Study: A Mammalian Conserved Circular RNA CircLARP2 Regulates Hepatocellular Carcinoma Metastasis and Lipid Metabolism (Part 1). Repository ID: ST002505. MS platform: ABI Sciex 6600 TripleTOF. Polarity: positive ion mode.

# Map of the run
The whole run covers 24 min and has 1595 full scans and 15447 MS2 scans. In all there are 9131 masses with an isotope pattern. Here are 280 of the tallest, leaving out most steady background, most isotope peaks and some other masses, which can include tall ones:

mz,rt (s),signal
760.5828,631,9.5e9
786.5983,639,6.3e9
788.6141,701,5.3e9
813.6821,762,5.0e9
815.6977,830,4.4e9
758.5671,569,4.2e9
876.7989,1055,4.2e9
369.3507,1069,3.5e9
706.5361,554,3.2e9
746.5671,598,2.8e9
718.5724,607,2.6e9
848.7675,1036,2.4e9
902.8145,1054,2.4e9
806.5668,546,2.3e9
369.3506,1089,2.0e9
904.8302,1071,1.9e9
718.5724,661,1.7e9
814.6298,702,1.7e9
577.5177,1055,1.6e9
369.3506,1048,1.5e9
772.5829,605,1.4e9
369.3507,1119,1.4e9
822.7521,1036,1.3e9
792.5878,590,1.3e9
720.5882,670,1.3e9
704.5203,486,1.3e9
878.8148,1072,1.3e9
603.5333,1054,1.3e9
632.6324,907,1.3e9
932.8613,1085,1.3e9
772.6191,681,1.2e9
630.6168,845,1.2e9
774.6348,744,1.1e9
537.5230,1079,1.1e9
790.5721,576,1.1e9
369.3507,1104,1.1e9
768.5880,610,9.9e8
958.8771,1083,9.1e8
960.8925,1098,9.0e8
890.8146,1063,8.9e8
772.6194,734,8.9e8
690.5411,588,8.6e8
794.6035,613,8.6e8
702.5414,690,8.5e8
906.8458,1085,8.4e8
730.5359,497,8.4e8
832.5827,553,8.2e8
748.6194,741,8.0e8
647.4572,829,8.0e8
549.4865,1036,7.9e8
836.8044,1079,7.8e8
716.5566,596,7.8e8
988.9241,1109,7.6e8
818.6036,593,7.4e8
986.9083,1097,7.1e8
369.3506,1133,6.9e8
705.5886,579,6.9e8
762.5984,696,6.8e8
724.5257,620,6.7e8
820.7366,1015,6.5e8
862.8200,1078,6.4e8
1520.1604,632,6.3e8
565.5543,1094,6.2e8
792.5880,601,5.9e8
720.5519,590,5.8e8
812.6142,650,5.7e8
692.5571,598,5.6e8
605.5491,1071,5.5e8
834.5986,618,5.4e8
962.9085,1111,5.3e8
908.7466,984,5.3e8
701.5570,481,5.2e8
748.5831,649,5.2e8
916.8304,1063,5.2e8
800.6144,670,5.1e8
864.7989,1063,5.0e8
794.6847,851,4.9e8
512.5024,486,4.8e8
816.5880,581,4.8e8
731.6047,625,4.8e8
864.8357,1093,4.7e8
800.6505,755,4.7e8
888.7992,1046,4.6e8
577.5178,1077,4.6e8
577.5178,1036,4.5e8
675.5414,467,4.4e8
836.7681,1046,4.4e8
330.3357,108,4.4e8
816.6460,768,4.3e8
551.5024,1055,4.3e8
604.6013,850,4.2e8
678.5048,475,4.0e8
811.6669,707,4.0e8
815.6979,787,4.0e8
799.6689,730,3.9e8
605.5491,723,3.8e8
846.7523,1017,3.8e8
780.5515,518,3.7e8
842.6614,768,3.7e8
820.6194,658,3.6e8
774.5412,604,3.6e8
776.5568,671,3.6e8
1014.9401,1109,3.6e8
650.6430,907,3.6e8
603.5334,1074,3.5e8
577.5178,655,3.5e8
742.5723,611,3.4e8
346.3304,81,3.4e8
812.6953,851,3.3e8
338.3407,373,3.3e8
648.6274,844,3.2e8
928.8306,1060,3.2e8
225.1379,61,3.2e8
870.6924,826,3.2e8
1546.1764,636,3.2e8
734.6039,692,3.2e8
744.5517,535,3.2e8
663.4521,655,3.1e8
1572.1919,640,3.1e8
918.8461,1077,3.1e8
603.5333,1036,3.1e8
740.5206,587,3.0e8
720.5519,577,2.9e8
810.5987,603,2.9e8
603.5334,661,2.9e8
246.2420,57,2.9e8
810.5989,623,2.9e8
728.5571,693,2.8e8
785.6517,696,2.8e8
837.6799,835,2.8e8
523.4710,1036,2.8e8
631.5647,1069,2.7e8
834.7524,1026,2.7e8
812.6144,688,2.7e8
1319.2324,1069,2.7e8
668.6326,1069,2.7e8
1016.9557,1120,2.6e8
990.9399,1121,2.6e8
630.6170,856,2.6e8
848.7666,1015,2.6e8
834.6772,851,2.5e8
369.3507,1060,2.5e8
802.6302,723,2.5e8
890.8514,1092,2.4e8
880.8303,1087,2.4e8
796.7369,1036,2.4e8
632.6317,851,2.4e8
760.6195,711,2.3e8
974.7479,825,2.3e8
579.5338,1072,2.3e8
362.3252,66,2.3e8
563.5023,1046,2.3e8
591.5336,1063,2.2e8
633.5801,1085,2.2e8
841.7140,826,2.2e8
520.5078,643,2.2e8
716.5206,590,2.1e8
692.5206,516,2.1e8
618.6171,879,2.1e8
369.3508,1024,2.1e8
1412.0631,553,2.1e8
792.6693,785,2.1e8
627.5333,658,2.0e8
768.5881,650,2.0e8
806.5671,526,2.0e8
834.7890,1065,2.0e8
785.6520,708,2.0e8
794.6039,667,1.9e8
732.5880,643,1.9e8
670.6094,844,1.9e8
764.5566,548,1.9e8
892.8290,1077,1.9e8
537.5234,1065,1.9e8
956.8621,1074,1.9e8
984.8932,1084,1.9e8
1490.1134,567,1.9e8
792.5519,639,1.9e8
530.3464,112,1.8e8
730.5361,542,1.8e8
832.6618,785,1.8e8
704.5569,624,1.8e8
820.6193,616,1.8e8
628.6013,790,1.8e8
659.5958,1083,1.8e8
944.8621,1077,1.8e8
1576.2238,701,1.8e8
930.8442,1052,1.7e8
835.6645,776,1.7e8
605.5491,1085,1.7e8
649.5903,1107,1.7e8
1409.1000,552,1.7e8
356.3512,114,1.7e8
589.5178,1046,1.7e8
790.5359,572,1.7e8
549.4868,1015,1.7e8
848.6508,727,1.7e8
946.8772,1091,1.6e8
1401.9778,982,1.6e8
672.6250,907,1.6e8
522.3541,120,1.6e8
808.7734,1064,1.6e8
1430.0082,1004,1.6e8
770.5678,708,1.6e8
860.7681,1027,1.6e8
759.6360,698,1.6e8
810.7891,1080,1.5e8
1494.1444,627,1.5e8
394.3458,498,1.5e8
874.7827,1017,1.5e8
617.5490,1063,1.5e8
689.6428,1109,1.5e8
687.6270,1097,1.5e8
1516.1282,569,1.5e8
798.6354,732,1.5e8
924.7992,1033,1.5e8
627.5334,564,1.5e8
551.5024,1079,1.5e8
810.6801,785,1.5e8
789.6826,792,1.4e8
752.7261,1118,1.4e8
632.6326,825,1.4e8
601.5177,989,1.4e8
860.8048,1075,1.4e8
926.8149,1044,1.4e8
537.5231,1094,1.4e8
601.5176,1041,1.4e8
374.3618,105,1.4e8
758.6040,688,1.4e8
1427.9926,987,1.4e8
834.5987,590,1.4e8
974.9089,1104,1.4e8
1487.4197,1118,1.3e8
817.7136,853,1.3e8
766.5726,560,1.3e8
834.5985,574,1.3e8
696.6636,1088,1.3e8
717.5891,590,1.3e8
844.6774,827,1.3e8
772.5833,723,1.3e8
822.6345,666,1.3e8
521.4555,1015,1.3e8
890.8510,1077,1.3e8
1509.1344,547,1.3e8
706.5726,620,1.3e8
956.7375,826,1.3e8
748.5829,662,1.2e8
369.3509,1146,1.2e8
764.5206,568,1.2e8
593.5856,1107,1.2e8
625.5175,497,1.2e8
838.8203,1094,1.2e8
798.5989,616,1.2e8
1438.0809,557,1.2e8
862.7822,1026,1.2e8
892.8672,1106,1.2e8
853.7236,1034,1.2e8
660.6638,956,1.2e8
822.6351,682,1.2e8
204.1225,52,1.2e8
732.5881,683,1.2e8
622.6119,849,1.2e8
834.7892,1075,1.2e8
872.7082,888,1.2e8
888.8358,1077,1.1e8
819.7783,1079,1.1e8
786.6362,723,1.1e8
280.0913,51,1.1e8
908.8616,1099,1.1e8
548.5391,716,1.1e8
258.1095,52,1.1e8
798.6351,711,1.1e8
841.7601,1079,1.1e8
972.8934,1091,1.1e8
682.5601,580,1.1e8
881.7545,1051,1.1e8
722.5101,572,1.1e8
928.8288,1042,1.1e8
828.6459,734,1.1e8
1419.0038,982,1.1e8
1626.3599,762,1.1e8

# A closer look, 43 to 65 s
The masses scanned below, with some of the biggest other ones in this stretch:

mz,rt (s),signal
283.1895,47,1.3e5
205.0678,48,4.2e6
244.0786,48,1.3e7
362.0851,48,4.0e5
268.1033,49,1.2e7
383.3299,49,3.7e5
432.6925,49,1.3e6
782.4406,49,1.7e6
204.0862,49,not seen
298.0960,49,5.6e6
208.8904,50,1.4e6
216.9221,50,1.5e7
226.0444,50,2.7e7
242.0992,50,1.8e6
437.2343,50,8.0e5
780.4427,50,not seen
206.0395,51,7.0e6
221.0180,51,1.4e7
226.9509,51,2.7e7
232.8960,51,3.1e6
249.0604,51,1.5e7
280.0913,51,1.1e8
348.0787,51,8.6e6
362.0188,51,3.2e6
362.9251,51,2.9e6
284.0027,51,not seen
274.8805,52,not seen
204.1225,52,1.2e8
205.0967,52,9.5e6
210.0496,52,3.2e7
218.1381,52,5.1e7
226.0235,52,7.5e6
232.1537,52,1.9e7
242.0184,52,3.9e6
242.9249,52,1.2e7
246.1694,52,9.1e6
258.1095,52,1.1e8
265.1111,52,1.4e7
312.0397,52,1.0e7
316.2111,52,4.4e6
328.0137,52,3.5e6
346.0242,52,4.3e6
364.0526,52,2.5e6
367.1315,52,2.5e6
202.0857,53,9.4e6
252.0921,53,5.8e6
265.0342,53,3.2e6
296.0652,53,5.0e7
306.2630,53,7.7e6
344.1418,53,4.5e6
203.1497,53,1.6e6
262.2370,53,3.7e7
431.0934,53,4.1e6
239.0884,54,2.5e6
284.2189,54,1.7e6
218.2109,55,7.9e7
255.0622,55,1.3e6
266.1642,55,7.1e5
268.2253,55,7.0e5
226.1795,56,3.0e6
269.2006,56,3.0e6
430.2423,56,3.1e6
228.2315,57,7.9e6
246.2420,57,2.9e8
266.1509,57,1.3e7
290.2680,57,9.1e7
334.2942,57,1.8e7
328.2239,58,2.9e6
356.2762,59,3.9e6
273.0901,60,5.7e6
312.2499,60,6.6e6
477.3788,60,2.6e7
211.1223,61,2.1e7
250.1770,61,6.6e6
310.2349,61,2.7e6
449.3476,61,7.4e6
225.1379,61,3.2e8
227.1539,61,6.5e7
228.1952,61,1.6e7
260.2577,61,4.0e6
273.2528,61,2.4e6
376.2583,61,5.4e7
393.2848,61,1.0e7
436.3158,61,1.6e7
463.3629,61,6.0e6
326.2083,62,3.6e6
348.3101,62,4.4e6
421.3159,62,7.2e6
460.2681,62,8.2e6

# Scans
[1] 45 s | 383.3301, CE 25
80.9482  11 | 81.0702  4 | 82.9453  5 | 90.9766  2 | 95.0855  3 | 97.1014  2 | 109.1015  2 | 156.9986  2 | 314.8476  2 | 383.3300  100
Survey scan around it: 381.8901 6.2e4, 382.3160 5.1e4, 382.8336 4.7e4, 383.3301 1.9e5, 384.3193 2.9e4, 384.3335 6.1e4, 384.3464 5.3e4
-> Tentative composition C27H43O+. The call may need more than this one scan.

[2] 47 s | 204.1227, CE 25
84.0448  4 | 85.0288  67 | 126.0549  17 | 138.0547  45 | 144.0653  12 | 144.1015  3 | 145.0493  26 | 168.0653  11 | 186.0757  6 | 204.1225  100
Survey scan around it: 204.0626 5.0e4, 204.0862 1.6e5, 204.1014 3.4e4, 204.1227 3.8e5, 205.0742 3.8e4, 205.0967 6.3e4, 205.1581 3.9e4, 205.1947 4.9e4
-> [M]+ of C9H18NO4; a weak lead is Acetylcarnitine, CC(=O)OC(CC(=O)O)C[N+](C)(C)C or something close to it. (p = 0.57). Likely class: Fatty Acyls.
Assigned peaks: 204.1225 C9H18NO4+ precursor; 145.0493 C6H9O4+ (C3H9N lost); 144.1015 C7H14NO2+ (C2H4O2 lost); 144.0653 C6H10NO3+ (C3H8O lost); 138.0547 C7H8NO2+; 126.0549 C6H8NO2+; 85.0288 C4H5O2+; 84.0448 C4H6NO+

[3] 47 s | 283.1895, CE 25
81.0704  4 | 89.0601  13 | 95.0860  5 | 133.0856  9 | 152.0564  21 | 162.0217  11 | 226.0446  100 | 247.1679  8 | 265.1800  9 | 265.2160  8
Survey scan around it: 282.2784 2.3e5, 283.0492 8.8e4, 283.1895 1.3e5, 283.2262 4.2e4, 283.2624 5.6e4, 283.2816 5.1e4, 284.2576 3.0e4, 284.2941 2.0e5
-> The ion is C16H27O4+. This scan alone may not settle the call. Some main peaks are unassigned, so the spectrum may be mixed. The spectrum may be mixed.

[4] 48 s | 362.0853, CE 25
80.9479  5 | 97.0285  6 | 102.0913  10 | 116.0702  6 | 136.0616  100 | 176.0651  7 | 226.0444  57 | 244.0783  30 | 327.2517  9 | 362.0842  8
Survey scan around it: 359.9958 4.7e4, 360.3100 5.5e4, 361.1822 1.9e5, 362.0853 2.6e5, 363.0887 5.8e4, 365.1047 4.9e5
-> By mass alone: 136.0616 C5H6N5+, 116.0702 C5H10NO2+, 102.0913 C5H12NO+, 97.0285 C5H5O2+. Commonly read as 136.0616 (protonated adenine), though other structures fit. No formula scored well. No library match.

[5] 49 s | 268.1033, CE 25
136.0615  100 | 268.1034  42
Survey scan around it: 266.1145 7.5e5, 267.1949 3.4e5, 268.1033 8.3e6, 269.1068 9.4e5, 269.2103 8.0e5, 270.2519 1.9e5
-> The ion is C10H14N5O4+. (p = 0.99).
Possible structures for C10H13N5O4 [M+H]+ (probability): Adenosine, Nc1ncnc2c1ncn2C1OC(CO)C(O)C1O 27%; 2-(6-aminopurin-9-yl)-5-methoxyoxolane-3,4-diol, COC1OC(n2cnc3c(N)ncnc32)C(O)C1O 5%; 2-(hydroxymethyl)-5-(2-imino-1H-purin-9-yl)oxolane-3,4-diol, N=c1nc2c(c[nH]1)ncn2C1OC(CO)C(O)C1O 5%; something else 63%
Assigned peaks: 268.1034 C10H14N5O4+ precursor; 136.0615 C5H6N5+

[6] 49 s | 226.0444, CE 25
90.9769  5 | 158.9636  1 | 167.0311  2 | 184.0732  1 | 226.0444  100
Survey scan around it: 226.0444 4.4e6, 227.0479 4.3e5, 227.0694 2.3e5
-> Likely inorganic or metal-containing ion. This scan alone may not settle the call. (p = 0.78)

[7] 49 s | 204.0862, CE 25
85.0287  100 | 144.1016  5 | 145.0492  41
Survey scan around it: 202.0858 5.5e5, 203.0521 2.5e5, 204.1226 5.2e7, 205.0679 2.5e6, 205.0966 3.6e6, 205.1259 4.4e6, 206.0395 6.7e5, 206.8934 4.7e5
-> The ion is C8H14NO5+. (p = 0.92).
Assigned peaks: 145.0492 C6H9O4+ (C2H5NO lost); 85.0287 C4H5O2+

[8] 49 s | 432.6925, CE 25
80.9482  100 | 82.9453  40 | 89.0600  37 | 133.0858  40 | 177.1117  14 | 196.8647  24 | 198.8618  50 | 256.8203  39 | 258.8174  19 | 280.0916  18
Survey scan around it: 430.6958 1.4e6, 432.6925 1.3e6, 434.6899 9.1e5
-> Likely inorganic or metal-containing ion. (p = 0.80)

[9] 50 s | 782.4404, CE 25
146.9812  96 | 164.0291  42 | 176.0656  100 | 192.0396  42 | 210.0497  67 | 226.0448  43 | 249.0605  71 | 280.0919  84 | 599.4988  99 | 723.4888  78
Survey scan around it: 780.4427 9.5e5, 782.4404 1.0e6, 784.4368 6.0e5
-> No formula scored well. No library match.

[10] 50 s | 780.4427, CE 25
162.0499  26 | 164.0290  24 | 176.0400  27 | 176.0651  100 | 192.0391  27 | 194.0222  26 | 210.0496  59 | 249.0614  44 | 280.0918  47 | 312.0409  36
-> No formula scored well. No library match.

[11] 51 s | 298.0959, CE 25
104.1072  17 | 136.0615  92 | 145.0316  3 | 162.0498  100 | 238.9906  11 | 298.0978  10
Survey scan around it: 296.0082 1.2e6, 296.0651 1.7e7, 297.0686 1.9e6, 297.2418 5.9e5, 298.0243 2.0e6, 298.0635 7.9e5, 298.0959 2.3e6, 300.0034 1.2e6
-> By mass alone: 136.0615 C5H6N5+, 104.1072 C5H14NO+. Commonly read as 136.0615 (protonated adenine), 104.1072 (choline), though other structures fit. Ranked ion formulas (unconfirmed): C11H16N5O3S+, score 0.74. If right, neutral C11H15N5O3S, [M+H]+. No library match. The spectrum may be mixed.

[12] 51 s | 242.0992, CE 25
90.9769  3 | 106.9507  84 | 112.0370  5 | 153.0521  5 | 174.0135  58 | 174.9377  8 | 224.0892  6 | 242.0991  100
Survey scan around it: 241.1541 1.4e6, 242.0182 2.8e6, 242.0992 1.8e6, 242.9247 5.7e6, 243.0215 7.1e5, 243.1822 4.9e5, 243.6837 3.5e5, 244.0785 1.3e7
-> The ion is C9H17NNaO5+. Another ion of the same compound would help confirm this. The spectrum may be mixed.

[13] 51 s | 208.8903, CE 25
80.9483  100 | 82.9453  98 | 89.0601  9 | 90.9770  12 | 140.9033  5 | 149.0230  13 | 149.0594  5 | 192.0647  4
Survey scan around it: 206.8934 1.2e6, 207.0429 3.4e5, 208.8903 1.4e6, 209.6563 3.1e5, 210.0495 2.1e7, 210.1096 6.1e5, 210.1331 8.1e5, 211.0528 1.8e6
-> Likely inorganic or metal-containing ion. (p = 0.80)

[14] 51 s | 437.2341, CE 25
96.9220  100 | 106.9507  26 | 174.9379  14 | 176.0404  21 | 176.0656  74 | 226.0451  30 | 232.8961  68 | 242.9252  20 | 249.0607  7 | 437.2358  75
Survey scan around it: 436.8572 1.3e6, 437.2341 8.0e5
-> Tentative composition C18H38NaO10+. Another ion of the same compound would help confirm this. Some main peaks are unassigned, so the spectrum may be mixed. The spectrum may be mixed.

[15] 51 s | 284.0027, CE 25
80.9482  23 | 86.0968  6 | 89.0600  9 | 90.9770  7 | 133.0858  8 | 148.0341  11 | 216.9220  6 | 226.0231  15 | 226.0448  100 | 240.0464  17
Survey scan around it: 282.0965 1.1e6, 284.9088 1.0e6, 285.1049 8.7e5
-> No formula scored well. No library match.

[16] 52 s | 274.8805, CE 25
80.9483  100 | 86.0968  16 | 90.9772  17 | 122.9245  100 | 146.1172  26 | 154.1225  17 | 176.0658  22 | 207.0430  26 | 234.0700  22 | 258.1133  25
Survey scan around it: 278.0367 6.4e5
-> No formula scored well. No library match.

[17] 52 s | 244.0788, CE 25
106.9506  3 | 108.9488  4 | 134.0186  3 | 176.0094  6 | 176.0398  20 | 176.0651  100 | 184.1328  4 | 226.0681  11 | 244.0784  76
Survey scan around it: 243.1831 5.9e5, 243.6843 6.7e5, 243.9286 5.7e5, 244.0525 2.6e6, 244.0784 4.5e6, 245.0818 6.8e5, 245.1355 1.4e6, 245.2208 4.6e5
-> Mass differences fit H2O to 226.0681. Ranked ion formulas (unconfirmed): C14H14NOS+, score 0.79. If right, neutral C14H13NOS, [M+H]+. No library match.

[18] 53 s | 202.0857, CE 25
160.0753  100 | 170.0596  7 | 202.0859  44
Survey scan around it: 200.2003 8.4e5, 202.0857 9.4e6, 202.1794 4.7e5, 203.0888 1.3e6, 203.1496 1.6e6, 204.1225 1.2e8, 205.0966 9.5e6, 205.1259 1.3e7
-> The ion is C12H12NO2+. (p = 1.00). Likely class: Indoles and derivatives.
Assigned peaks: 202.0859 C12H12NO2+ precursor; 170.0596 C11H8NO+ (CH4O lost); 160.0753 C10H10NO+ (C2H2O lost)

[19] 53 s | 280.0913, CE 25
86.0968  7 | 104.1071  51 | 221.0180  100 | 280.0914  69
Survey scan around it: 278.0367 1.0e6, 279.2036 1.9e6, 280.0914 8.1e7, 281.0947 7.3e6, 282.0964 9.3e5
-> [M+Na]+ of C8H20NO6P: Glycero-3-phosphocholine, C[N+](C)(C)CCOP(=O)([O-])OCC(O)CO. (p = 0.98). Likely class: Glycerophospholipids.
Possible structures for C8H20NO6P [M+Na]+ (probability): Glycero-3-phosphocholine, C[N+](C)(C)CCOP(=O)([O-])OCC(O)CO 98%; something else 2%
Assigned peaks: 280.0914 C8H20NNaO6P+ precursor; 221.0180 C5H11NaO6P+ (piece *CCOP(=O)([O-])OCC(O)CO); 104.1071 C5H14NO+ choline; 86.0968 C5H12N+

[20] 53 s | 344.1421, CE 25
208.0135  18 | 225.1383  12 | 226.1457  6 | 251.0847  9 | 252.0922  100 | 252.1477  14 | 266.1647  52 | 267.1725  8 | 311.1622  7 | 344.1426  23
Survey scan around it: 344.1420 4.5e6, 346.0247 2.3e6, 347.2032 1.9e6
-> Level 4: C18H21N3O2S | [M+H]+.
Assigned peaks: 344.1426 C18H22N3O2S+ precursor; 266.1647 C17H20N3+ (CH2O2S lost); 252.0922 C12H16N2O2S+•; 251.0847 C12H15N2O2S+ (C6H7N lost); 225.1383 C15H17N2+

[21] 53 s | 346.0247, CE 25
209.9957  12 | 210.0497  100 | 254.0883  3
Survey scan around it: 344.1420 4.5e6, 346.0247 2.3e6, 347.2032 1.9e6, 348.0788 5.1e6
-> Ranked ion formulas (unconfirmed): C11H13N3O6PS+, score 0.14. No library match.

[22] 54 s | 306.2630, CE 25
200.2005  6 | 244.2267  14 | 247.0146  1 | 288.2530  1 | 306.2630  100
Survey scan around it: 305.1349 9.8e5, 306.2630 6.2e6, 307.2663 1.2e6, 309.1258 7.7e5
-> Likely formula C16H35NO4 ([M+H]+, ion C16H36NO4+). (p = 0.97).
Possible structures for C16H35NO4 [M+H]+ (probability): 2-[2-[2-(2-hydroxyethoxy)ethyl-octylamino]ethoxy]ethanol, CCCCCCCCN(CCOCCO)CCOCCO 26%; OCCCCCCCCCCN(CCO)CCOCCO (in silico) 10%; something else 64%
Assigned peaks: 306.2630 C16H36NO4+ precursor; 288.2530 C16H34NO3+ (H2O lost); 244.2267 C14H30NO2+ (C2H6O2 lost); 200.2005 C12H26NO+

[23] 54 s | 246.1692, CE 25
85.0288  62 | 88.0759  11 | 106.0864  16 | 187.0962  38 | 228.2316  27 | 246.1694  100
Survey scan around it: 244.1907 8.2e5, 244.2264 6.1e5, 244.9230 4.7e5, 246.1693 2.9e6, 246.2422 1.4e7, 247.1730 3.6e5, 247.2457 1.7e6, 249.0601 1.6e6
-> The ion is C12H24NO4+. (p = 0.97). Likely class: Fatty Acyls.
Assigned peaks: 246.1694 C12H24NO4+ precursor; 187.0962 C9H15O4+ (C3H9N lost); 106.0864 C4H12NO2+; 88.0759 C4H10NO+; 85.0288 C4H5O2+

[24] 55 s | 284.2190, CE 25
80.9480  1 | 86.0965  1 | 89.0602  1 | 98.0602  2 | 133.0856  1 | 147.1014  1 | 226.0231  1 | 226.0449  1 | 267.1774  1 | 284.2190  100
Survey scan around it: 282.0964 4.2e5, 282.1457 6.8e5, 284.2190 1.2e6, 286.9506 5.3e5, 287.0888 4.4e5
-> Likely formula C14H31NO3 ([M+Na]+, ion C14H31NNaO3+). (p = 0.92). Likely class: Organonitrogen compounds. Another ion of the same compound would help confirm this.
Assigned peaks: 284.2190 C14H31NNaO3+ precursor; 147.1014 C7H15O3+; 98.0602 C5H8NO+; 86.0965 C5H12N+

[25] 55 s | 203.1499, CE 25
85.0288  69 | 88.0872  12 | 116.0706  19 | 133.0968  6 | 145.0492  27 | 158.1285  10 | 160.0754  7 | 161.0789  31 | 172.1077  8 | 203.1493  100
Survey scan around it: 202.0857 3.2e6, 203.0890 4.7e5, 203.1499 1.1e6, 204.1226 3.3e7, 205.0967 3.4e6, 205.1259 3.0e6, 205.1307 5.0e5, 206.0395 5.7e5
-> Tentative composition C8H19N4O2+. (p = 0.66). Likely class: Carboxylic acids and derivatives.
Possible structures for C8H18N4O2 [M+H]+ (probability): Symmetric dimethylarginine, CN=C(NC)NCCCC(N)C(=O)O 38%; something else 62%
Assigned peaks: 203.1493 C8H19N4O2+ precursor; 172.1077 C7H14N3O2+ (CH5N lost); 158.1285 C7H16N3O+ (CH3NO lost); 133.0968 C5H13N2O2+ (C3H6N2 lost); 116.0706 C5H10NO2+ (C3H9N3 lost); 88.0872 C3H10N3+; 85.0288 C4H5O2+

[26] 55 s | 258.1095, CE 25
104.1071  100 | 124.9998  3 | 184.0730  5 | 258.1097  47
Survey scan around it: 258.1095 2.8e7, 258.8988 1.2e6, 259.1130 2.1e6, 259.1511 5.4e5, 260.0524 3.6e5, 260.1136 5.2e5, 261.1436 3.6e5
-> Comes out with scan 19, and the two masses fit one molecule, C8H20NO6P, as [M+Na]+ there and [M+H]+ here. From this scan alone: Ranked ion formulas (unconfirmed): C8H21NO6P+, score 0.76; C10H21KNO4+, score 0.16. Assuming C8H21NO6P+: assigned ions: 184.0730 C5H15NO4P+, 104.1071 C5H14NO+. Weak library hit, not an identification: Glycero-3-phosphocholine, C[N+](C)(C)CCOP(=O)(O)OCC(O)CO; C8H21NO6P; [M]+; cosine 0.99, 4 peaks.

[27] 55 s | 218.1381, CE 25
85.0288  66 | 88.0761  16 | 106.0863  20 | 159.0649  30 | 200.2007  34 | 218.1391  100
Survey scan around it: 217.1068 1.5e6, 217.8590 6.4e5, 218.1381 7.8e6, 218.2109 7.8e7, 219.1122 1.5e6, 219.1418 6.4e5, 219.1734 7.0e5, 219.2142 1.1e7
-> The ion is C10H20NO4+. (p = 0.99).
Assigned peaks: 218.1391 C10H20NO4+ precursor; 159.0649 C7H11O4+ (C3H9N lost); 106.0863 C4H12NO2+; 88.0761 C4H10NO+; 85.0288 C4H5O2+

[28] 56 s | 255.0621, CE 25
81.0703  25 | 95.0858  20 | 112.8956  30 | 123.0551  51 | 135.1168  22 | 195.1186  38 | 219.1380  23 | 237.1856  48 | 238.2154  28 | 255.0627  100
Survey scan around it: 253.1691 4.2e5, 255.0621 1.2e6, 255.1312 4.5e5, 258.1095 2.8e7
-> Tentative composition C10H16KO5+. Another ion of the same compound would help confirm this.

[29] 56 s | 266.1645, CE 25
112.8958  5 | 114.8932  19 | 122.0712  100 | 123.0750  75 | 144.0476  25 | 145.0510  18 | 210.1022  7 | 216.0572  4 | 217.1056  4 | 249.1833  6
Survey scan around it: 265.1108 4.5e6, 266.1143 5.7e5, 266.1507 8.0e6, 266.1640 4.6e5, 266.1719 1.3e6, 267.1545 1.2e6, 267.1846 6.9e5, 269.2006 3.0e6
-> By mass alone: 122.0712 C6H8N3+. No formula scored well. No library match. The spectrum may be mixed.

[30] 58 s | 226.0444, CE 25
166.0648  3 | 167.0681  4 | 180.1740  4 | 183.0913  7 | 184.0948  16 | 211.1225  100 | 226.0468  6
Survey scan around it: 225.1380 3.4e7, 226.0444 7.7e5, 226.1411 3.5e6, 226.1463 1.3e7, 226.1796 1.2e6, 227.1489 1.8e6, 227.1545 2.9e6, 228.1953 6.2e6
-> Likely inorganic or metal-containing ion. This scan alone may not settle the call. (p = 0.78) The spectrum may be mixed.

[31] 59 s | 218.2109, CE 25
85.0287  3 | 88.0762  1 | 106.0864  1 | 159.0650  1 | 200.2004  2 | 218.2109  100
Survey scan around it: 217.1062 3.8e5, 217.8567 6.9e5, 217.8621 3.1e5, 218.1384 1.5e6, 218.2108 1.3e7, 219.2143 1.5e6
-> The ion is C12H28NO2+.

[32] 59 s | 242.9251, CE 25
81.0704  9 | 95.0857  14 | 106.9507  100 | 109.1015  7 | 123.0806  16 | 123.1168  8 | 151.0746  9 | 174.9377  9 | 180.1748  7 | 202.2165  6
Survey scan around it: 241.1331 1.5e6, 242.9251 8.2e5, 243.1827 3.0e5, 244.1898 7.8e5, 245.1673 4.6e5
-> Likely salt cluster ion: C3HO4F3Na2K+. (p = 0.93)

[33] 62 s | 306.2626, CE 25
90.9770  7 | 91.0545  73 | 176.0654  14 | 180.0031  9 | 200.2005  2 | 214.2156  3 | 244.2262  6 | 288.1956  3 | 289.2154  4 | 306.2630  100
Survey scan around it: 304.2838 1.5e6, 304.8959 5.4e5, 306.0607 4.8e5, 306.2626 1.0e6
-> The ion is C16H36NO4+. This scan alone may not settle the call. (p = 0.93).
Assigned peaks: 306.2630 C16H36NO4+ precursor; 91.0545 C7H7+

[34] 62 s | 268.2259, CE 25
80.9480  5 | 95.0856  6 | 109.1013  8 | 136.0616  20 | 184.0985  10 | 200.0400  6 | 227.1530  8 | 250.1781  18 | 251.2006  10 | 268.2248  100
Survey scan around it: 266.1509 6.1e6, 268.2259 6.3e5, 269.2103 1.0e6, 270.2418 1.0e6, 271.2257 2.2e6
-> Mass differences fit NH3 to 251.2006. By mass alone: 109.1013 C8H13+, 95.0856 C7H11+. No formula scored well. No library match.

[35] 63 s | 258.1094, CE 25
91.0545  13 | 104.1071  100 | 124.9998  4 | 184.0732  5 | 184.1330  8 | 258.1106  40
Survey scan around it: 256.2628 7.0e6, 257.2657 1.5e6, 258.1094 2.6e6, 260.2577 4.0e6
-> Appears at about the same time as scan 19, and the two masses fit one molecule, C8H20NO6P, as [M+Na]+ there and [M+H]+ here. That would make the ion C8H21NO6P+.
Assigned peaks: 258.1106 C8H21NO6P+ precursor; 184.0732 C5H15NO4P+ (C3H6O2 lost); 104.1071 C5H14NO+; 91.0545 C7H7+

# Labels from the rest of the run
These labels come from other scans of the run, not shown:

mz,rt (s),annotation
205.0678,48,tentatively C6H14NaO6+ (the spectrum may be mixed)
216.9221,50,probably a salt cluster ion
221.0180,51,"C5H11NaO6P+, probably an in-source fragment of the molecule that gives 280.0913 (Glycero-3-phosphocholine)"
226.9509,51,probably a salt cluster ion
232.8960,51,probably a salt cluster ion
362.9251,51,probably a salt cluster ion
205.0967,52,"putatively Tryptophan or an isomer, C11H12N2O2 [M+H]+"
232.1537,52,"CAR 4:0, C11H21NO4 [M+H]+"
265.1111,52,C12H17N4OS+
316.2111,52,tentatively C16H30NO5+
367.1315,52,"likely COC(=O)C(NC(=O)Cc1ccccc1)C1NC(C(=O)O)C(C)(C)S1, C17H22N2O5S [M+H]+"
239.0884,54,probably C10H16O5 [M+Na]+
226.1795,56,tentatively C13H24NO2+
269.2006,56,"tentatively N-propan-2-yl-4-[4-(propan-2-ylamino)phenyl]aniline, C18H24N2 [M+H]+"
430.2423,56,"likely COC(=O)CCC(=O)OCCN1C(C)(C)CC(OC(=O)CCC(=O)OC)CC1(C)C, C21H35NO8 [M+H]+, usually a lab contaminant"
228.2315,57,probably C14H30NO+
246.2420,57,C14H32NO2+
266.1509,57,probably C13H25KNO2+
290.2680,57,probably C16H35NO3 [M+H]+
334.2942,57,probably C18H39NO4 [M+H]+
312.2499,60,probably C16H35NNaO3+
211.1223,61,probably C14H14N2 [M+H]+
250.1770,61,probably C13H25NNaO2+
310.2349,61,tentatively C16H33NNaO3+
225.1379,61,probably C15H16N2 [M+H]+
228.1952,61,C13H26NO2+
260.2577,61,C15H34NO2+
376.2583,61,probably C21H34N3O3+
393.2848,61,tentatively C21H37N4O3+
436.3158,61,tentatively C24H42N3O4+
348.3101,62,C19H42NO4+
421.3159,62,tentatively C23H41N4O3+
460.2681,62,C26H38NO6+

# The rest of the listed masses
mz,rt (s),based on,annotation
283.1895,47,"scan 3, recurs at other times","probably C16H27O4+ (the spectrum may be mixed) (perhaps background, or a peak's tail)"
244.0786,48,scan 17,no label
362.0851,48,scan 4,no label
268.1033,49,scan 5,C10H14N5O4+
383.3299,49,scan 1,tentatively C27H43O+
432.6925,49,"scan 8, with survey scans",probably an isotope peak of 430.6957
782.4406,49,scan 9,no label
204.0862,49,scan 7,"C8H14NO5+ (not in the survey scan, so doubtful)"
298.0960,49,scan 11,no label
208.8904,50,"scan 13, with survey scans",probably an isotope peak of 206.8934
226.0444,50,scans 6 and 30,probably an inorganic or metal-containing ion
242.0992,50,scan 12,probably C9H17NNaO5+ (the spectrum may be mixed)
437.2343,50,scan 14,tentatively C18H38NaO10+ (the spectrum may be mixed)
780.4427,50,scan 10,no label
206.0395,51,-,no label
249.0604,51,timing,probably [M+2Na-H]+ of the molecule that gives 205.0967 (putatively Tryptophan or an isomer)
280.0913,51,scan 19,"Glycero-3-phosphocholine, C8H20NO6P [M+Na]+"
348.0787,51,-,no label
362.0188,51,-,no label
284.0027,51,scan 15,no label
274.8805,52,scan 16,no label
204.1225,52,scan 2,"tentatively Acetylcarnitine or an isomer, C9H18NO4 [M]+"
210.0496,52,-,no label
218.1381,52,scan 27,C10H20NO4+
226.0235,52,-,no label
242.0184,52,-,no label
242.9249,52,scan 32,probably a salt cluster ion
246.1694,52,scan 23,C12H24NO4+
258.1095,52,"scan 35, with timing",probably [M+H]+ of the molecule that gives 280.0913 (Glycero-3-phosphocholine)
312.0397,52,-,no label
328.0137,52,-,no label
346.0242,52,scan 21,no label
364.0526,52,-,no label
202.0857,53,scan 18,C12H12NO2+
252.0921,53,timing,probably an in-source fragment of the molecule that gives 344.1418 (C18H21N3O2S)
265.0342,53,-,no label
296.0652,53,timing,probably [M+K]+ of the molecule that gives 280.0913 (Glycero-3-phosphocholine)
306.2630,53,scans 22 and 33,probably C16H35NO4 [M+H]+
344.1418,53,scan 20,probably C18H21N3O2S [M+H]+
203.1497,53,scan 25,tentatively C8H19N4O2+
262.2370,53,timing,probably [M+H]+ of the molecule that gives 284.2189 (C14H31NO3)
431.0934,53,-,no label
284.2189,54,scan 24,probably C14H31NO3 [M+Na]+
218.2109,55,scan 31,probably C12H28NO2+
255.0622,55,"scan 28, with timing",probably [M+K]+ of the molecule that gives 239.0884 (C10H16O5)
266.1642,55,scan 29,no label
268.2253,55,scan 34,no label
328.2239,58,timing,probably [M+K]+ of the molecule that gives 290.2680 (C16H35NO3)
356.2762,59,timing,probably [M+Na]+ of the molecule that gives 334.2942 (C18H39NO4)
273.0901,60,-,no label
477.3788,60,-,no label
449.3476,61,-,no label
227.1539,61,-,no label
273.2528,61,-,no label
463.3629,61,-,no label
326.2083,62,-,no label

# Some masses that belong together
- At 51 s, 4 masses probably come from one molecule, Glycero-3-phosphocholine (C8H20NO6P): 280.0913 [M+Na]+, 258.1095 [M+H]+, 296.0652 [M+K]+ and 221.0180 fragment.
- At 52 s, 2 masses probably come from one molecule, putatively Tryptophan or an isomer (C11H12N2O2): 205.0967 [M+H]+ and 249.0604 [M+2Na-H]+.
- At 53 s, 2 masses probably come from one molecule, C18H21N3O2S: 344.1418 [M+H]+ and 252.0921 fragment.
- At 54 s, 2 masses probably come from one molecule, C14H31NO3: 284.2189 [M+Na]+ and 262.2370 [M+H]+.
- At 54 s, 2 masses probably come from one molecule, C10H16O5: 239.0884 [M+Na]+ and 255.0622 [M+K]+.
- At 57 s, 2 masses probably come from one molecule, C16H35NO3: 290.2680 [M+H]+ and 328.2239 [M+K]+.
- At 57 s, 2 masses probably come from one molecule, C18H39NO4: 334.2942 [M+H]+ and 356.2762 [M+Na]+.